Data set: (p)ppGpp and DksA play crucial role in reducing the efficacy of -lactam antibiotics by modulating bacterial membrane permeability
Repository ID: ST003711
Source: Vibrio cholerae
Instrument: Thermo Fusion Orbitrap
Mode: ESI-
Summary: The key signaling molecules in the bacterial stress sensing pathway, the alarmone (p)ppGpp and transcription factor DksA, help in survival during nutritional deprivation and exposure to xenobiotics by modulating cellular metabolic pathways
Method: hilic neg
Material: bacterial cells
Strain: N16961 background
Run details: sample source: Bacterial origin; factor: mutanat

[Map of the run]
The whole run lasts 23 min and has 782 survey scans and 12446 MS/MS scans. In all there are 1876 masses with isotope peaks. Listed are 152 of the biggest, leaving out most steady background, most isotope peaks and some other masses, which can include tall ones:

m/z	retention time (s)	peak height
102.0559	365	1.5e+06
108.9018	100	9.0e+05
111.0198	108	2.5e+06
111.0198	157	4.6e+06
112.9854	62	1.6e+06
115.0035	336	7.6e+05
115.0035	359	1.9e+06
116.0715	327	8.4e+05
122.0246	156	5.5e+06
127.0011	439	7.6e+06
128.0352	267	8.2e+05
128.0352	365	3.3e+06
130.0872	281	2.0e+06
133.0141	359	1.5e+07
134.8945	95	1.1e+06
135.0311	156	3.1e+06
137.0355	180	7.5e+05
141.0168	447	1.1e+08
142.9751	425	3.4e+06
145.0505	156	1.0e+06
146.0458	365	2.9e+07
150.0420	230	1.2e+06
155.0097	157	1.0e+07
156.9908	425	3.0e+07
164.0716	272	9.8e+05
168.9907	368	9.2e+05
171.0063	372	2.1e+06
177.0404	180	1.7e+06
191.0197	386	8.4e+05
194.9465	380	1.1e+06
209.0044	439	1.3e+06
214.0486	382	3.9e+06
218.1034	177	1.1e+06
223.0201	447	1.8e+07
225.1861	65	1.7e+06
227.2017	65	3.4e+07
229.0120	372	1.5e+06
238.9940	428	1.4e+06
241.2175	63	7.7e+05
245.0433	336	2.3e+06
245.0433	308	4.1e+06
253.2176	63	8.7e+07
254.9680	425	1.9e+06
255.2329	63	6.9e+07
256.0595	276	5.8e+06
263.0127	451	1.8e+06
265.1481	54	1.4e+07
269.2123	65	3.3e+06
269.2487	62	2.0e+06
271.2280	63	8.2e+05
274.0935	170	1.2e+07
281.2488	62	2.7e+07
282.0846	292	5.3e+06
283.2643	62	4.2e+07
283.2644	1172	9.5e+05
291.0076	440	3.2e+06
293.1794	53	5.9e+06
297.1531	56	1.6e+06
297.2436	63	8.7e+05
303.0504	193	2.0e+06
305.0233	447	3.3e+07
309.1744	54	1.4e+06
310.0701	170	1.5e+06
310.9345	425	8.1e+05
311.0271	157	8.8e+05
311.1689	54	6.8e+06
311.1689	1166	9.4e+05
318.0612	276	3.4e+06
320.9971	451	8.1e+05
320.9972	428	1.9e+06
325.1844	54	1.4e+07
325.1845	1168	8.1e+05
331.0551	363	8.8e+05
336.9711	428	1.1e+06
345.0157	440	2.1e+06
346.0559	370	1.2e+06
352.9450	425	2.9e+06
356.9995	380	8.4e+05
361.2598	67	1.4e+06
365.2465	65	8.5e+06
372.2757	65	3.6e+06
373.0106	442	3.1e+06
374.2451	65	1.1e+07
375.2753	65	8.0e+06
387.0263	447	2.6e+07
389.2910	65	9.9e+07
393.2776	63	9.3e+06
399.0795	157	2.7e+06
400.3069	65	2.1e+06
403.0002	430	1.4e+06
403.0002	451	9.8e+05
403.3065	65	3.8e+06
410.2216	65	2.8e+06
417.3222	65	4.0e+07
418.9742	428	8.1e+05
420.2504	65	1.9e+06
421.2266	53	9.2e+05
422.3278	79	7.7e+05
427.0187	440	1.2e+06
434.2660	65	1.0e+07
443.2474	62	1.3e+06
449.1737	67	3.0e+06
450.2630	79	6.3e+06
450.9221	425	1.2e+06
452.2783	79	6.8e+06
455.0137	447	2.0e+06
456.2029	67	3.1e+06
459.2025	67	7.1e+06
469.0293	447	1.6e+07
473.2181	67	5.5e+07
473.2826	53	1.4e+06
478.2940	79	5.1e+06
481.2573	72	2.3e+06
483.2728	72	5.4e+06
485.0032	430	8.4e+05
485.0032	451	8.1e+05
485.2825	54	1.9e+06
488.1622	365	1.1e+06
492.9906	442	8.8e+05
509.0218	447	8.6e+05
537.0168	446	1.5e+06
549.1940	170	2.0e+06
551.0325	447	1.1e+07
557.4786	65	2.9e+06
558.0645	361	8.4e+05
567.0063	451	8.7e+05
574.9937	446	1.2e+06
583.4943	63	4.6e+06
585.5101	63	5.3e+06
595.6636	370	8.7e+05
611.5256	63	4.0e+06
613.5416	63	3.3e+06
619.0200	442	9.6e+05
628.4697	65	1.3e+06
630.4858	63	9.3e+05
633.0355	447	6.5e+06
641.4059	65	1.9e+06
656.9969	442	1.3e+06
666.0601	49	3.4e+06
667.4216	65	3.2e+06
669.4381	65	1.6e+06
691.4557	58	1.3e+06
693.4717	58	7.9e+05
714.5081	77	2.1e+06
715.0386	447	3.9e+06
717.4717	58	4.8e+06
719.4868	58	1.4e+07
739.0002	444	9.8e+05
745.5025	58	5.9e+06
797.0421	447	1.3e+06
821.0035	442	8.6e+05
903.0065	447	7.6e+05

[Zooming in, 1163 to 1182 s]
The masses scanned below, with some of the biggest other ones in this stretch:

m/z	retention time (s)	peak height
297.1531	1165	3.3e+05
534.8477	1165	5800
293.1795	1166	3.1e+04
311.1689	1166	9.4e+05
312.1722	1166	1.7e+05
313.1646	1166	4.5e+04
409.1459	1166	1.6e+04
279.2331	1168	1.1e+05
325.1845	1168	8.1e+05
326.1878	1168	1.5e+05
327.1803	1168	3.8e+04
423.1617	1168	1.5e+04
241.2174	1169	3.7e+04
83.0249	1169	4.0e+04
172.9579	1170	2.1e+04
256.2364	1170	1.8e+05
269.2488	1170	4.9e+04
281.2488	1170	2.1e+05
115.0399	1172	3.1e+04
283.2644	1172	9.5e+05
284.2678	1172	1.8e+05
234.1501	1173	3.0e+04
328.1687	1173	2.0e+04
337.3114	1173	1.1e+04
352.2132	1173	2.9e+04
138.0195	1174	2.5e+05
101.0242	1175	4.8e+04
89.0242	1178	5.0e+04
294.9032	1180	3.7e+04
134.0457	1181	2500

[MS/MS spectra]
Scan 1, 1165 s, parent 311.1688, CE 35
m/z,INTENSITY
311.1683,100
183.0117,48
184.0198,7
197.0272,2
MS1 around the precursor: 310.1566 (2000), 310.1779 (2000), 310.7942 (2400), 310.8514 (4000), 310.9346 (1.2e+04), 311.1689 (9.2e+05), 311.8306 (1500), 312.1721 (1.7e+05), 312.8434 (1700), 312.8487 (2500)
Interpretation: Likely formula C17H28O3S ([M-H]-, ion C17H27O3S-). Confidence 0.99.
Possible structures for C17H28O3S [M-H]- (probability):
- 4-undecan-3-ylbenzenesulfonic acid, CCCCCCCCC(CC)c1ccc(S(=O)(=O)O)cc1 0.13
- 4-undecan-6-ylbenzenesulfonic acid, CCCCCC(CCCCC)c1ccc(S(=O)(=O)O)cc1 0.11
- C11-LAS, CCCCCCC(CCCC)c1ccc(S(=O)(=O)O)cc1 0.07
- 4-undecan-2-ylbenzenesulfonic acid, CCCCCCCCCC(C)c1ccc(S(=O)(=O)O)cc1 0.07
- something else 0.62
Peak formulas, by exact mass:
- 311.1683 = precursor
- 184.0198 = C8H8O3S-•
- 183.0117 = C8H7O3S- (C9H20 lost)

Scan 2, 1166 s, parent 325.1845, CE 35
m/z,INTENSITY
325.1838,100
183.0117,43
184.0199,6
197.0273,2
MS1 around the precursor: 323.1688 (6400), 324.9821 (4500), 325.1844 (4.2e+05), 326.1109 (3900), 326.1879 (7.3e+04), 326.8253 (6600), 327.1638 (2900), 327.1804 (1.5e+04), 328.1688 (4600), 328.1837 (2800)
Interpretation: Tentatively 4-dodecan-6-ylbenzenesulfonic acid, CCCCCCC(CCCCC)c1ccc(S(=O)(=O)O)cc1 or a related isomer (C18H30O3S, [M-H]-). Confidence 0.52. Class: Benzene and substituted derivatives.
Peak formulas, by exact mass:
- 325.1838 = precursor
- 197.0273 = C9H9O3S- (C9H20 lost)
- 184.0199 = C8H8O3S-•
- 183.0117 = C8H7O3S- (C10H22 lost)

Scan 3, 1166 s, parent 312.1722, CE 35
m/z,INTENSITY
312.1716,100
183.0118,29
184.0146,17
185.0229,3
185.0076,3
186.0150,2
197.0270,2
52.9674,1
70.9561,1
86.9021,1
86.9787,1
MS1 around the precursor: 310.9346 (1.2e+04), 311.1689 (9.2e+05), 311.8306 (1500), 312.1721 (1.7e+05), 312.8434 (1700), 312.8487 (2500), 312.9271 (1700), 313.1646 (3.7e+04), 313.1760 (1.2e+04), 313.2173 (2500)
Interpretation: Likely formula C17H28O3S ([M-H]-, ion C17H27O3S-). The selected precursor is its M+1 isotope peak. Confidence 0.93.

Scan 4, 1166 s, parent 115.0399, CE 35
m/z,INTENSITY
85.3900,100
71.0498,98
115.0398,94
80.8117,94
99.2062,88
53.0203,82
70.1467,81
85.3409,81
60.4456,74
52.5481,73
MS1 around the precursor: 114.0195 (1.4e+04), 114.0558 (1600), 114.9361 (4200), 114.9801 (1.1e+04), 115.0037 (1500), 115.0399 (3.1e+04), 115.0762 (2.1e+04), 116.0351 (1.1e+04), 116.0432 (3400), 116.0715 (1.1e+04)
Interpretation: Ion formula probably C5H7O3-. A better scan would help confirm this. Some main peaks are unassigned, so the spectrum may be mixed. The spectrum may be mixed.

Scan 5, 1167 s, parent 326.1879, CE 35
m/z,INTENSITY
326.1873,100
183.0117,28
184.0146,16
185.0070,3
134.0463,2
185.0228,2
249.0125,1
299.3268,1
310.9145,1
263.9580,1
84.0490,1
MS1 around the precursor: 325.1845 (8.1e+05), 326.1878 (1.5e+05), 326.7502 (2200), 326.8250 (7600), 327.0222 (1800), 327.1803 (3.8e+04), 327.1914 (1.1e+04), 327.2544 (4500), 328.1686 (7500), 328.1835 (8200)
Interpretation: Tentatively 4-dodecan-6-ylbenzenesulfonic acid, CCCCCCC(CCCCC)c1ccc(S(=O)(=O)O)cc1 or a related isomer (C18H30O3S, [M-H]-). The selected precursor is its M+1 isotope peak. Confidence 0.51.

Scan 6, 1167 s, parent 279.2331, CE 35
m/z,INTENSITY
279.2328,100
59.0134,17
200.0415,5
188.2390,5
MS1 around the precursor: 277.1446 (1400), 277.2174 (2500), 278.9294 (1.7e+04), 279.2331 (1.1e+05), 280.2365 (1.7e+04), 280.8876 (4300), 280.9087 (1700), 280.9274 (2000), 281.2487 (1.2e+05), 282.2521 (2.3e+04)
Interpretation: Ion formula probably C18H31O2-. Confidence 0.85.
Peak formulas, by exact mass:
- 279.2328 = precursor
- 59.0134 = C2H3O2-

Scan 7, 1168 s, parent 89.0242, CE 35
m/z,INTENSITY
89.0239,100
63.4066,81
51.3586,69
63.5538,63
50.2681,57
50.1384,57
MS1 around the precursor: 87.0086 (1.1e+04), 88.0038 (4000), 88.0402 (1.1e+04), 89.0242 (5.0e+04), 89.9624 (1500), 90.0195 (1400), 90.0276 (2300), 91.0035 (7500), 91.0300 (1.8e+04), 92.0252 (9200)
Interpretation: Ion formula probably C3H5O3-. Possibly formed in the source. Some main peaks are unassigned, so the spectrum may be mixed.

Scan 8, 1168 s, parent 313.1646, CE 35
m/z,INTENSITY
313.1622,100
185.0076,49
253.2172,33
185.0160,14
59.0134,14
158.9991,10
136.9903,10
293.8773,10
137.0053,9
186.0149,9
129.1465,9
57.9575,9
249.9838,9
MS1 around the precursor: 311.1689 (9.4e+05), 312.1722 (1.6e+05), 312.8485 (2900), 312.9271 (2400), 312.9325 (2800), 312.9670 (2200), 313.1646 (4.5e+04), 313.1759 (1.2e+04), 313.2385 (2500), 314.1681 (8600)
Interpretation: Ion formula probably C17H27O3S-. The selected precursor is its M+2 isotope peak.

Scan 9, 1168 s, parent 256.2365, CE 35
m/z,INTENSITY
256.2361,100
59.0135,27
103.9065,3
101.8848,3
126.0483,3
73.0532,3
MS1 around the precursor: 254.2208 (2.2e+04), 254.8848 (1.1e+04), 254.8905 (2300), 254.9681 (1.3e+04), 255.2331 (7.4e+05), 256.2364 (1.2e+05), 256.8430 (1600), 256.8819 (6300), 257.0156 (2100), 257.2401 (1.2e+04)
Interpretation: Likely formula C16H32O2 ([M-H]-, ion C16H31O2-). The selected precursor is its M+1 isotope peak. Confidence 0.72.

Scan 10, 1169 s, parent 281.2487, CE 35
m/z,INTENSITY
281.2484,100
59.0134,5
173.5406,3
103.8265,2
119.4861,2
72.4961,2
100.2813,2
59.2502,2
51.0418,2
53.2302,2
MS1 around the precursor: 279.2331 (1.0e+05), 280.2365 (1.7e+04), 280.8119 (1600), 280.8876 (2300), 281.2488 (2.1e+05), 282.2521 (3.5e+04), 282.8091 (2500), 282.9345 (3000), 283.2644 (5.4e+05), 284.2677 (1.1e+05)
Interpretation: Composition C18H33O2-; not identified further. A better scan would help confirm this.

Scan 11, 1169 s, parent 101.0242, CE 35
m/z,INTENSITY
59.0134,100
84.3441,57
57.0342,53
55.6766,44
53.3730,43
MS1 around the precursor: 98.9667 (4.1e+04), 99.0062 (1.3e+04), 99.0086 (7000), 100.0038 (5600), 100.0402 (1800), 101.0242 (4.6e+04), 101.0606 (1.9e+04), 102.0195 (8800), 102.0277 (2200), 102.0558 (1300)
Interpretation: Likely formula C4H6O3 ([M-H]-, ion C4H5O3-). Confidence 0.95.
Peak formulas, by exact mass:
- 59.0134 = C2H3O2- (C2H2O lost)
- 57.0342 = C3H5O- (CO2 lost)

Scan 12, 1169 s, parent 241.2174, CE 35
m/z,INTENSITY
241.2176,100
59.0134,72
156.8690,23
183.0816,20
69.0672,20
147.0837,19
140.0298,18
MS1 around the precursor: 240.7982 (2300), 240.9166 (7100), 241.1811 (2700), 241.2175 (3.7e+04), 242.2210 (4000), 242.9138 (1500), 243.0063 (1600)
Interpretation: Ion formula probably C15H29O2-.

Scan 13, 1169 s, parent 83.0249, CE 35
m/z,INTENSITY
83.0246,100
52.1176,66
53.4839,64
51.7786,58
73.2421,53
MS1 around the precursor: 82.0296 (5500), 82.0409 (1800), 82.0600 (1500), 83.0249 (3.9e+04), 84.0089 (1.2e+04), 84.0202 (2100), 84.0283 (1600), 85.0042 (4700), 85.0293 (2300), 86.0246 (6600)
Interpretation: Ion formula probably C3H3N2O-. A better scan would help confirm this. Some main peaks are unassigned, so the spectrum may be mixed.

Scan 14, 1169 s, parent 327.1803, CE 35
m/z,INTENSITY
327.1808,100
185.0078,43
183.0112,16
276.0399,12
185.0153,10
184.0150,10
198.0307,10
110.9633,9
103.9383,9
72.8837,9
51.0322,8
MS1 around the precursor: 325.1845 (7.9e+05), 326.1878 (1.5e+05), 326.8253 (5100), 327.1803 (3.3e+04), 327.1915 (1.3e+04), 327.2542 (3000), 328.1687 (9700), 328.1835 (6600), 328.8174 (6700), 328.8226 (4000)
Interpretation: Ion formula probably C18H29O3S-. The selected precursor is its M+2 isotope peak.

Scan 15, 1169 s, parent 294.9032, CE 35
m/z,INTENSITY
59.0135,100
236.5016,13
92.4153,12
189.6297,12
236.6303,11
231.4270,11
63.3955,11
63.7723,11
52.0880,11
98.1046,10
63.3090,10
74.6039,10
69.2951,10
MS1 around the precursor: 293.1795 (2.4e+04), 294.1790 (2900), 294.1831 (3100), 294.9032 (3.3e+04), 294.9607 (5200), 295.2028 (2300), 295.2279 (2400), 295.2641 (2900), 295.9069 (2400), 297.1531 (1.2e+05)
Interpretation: Reads as salt cluster ion (C4H6O8ClK2-). A better scan would help confirm this. Confidence 0.94.

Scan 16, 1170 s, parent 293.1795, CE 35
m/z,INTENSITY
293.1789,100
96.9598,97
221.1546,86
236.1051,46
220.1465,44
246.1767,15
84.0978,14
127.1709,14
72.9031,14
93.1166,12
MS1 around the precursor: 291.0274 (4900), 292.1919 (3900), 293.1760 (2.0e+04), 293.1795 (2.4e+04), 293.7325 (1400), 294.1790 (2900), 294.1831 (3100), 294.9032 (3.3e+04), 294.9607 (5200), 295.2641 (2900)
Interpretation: Likely Myristyl sulfate, CCCCCCCCCCCCCCOS(=O)(=O)O or a close isomer (C14H30O4S, [M-H]-). A better scan would help confirm this. Confidence 0.75.
Peak formulas, by exact mass:
- 293.1789 = precursor
- 221.1546 = C14H21O2-
- 96.9598 = HO4S- (C14H28 lost)

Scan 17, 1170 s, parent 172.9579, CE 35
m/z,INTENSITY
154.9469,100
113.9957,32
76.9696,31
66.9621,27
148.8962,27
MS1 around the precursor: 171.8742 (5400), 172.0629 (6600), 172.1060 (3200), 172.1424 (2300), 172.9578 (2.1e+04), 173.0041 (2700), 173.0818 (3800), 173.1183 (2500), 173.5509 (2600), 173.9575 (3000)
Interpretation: Reads as inorganic or metal-containing ion. Confidence 0.65.

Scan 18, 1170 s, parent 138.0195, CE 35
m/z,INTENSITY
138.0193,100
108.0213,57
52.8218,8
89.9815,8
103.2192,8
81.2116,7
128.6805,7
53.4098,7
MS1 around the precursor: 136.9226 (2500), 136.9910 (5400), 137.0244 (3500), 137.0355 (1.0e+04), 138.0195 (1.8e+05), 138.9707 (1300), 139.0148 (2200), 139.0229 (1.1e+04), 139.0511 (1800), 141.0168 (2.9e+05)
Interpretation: Composition C6H4NO3-; not identified further. A better scan would help confirm this.

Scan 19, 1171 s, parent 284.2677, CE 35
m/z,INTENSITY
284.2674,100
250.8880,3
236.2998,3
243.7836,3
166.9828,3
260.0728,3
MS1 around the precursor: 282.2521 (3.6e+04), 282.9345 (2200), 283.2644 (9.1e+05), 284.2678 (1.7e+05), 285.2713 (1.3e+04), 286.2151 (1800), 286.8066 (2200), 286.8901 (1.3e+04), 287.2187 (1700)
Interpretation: Ion formula probably C18H35O2-. The selected precursor is its M+1 isotope peak.

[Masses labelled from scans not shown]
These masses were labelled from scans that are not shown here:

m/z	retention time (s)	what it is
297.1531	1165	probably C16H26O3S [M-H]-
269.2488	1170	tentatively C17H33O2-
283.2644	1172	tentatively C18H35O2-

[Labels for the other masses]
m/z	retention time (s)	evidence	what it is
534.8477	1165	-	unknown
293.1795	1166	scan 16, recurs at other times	likely Myristyl sulfate or an isomer, C14H30O4S [M-H]-, usually a lab contaminant (perhaps background, or a peak's tail)
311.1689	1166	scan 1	probably C17H28O3S [M-H]-
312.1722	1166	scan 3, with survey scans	probably an isotope peak of 311.1689
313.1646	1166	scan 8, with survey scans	probably an isotope peak of 311.1689
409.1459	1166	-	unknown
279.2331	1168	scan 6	tentatively C18H31O2-
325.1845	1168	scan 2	tentatively 4-dodecan-6-ylbenzenesulfonic acid or an isomer, C18H30O3S [M-H]-, usually a lab contaminant
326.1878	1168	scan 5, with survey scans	probably an isotope peak of 325.1845
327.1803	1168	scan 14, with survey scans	probably an isotope peak of 325.1845
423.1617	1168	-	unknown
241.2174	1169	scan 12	tentatively C15H29O2-
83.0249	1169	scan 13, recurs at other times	tentatively C3H3N2O- (the spectrum may be mixed) (perhaps background, or a peak's tail)
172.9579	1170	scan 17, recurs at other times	probably an inorganic or metal-containing ion (perhaps background, or a peak's tail)
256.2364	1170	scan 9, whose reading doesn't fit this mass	unknown
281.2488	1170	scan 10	probably C18H33O2-
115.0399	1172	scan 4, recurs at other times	tentatively C5H7O3- (the spectrum may be mixed) (perhaps background, or a peak's tail)
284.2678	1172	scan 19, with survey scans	probably an isotope peak of 283.2644
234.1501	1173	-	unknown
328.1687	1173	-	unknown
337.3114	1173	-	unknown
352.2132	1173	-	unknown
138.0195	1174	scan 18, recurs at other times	probably C6H4NO3- (perhaps background, or a peak's tail)
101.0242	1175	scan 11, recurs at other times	probably C4H6O3 [M-H]- (perhaps background, or a peak's tail)
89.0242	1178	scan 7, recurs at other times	tentatively C3H5O3- (the spectrum may be mixed) (perhaps background, or a peak's tail)
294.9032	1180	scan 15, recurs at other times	probably a salt cluster ion (perhaps background, or a peak's tail)
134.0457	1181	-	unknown